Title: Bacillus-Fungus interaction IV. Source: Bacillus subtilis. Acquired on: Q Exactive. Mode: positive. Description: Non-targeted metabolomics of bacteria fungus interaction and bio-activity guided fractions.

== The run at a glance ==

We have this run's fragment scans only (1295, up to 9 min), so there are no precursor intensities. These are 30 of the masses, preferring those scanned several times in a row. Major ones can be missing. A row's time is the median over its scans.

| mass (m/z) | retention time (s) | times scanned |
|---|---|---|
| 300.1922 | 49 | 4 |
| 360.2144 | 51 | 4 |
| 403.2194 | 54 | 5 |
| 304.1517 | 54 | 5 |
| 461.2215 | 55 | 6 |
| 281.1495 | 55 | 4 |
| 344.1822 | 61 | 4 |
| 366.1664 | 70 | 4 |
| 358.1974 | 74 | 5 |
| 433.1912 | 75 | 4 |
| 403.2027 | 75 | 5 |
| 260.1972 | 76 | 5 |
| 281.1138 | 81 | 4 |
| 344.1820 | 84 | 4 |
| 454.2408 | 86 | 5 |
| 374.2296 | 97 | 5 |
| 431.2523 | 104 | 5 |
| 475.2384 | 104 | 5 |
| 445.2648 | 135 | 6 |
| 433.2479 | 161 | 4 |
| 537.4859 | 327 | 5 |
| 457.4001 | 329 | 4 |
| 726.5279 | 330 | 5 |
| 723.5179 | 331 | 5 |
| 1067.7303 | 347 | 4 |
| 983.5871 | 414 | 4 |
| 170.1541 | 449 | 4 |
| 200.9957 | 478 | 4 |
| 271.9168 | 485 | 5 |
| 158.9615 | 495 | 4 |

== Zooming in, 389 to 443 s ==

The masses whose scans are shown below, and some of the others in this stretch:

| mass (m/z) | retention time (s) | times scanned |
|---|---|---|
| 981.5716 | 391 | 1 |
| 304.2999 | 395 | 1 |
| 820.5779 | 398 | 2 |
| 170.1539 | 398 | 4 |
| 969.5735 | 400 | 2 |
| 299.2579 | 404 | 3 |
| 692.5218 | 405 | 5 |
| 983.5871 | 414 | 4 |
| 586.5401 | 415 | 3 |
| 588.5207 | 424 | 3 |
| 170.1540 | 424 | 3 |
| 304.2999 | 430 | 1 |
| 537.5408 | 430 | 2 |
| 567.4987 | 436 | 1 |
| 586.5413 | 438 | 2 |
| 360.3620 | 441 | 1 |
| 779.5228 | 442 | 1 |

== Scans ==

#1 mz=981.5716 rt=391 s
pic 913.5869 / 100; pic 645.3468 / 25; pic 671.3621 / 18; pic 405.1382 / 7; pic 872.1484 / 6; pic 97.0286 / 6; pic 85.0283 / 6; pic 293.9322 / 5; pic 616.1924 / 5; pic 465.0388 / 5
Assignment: Low-mass fragments fit 97.0286 C5H5O2+, 85.0283 C4H5O2+.

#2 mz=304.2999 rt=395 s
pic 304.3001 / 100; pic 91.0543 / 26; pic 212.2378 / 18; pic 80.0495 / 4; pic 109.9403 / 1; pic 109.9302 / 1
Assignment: The ion is C21H38N+. Class: Benzene and substituted derivatives.

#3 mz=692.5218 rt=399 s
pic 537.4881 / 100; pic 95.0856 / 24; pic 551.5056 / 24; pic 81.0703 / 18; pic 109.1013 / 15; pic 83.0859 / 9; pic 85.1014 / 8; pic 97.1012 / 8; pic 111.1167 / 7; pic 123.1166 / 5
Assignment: The ion is C37H75NO8P+. Class: Glycerophospholipids.

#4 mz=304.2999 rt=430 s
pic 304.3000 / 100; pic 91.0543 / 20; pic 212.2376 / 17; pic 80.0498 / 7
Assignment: The ion is C21H38N+. Class: Benzene and substituted derivatives.

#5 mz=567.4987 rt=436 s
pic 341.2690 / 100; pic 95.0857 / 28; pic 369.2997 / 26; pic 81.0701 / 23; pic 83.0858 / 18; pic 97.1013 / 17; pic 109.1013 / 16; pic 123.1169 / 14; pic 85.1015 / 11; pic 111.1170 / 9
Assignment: Precursor ion composition C35H67O5+; no structure assigned.

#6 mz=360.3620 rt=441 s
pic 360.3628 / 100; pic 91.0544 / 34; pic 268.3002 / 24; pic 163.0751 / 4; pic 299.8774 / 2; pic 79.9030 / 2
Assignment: Cetalkonium, CCCCCCCCCCCCCCCC[N+](C)(C)Cc1ccccc1 or a close isomer (C25H46N, [M]+). Class: Benzene and substituted derivatives.

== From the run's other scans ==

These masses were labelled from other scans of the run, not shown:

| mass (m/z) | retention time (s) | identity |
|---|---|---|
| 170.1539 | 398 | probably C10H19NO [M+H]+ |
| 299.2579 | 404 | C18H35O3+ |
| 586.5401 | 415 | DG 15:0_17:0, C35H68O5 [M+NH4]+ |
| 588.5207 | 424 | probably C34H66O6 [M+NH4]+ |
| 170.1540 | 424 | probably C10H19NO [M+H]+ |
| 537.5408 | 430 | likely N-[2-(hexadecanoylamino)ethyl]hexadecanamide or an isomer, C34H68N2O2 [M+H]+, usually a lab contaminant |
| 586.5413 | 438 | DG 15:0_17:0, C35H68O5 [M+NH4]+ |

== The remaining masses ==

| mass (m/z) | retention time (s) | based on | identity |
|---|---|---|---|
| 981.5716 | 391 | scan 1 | not assigned |
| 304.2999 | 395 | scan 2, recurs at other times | C21H38N+ (perhaps background, or a peak's tail) |
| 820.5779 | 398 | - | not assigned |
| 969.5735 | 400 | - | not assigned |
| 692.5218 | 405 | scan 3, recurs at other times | C37H75NO8P+ (perhaps background, or a peak's tail) |
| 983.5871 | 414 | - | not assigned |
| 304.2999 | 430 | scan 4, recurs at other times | C21H38N+ (perhaps background, or a peak's tail) |
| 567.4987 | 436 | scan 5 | C35H67O5+ |
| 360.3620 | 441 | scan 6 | Cetalkonium or an isomer, C25H46N [M]+, usually a lab contaminant |
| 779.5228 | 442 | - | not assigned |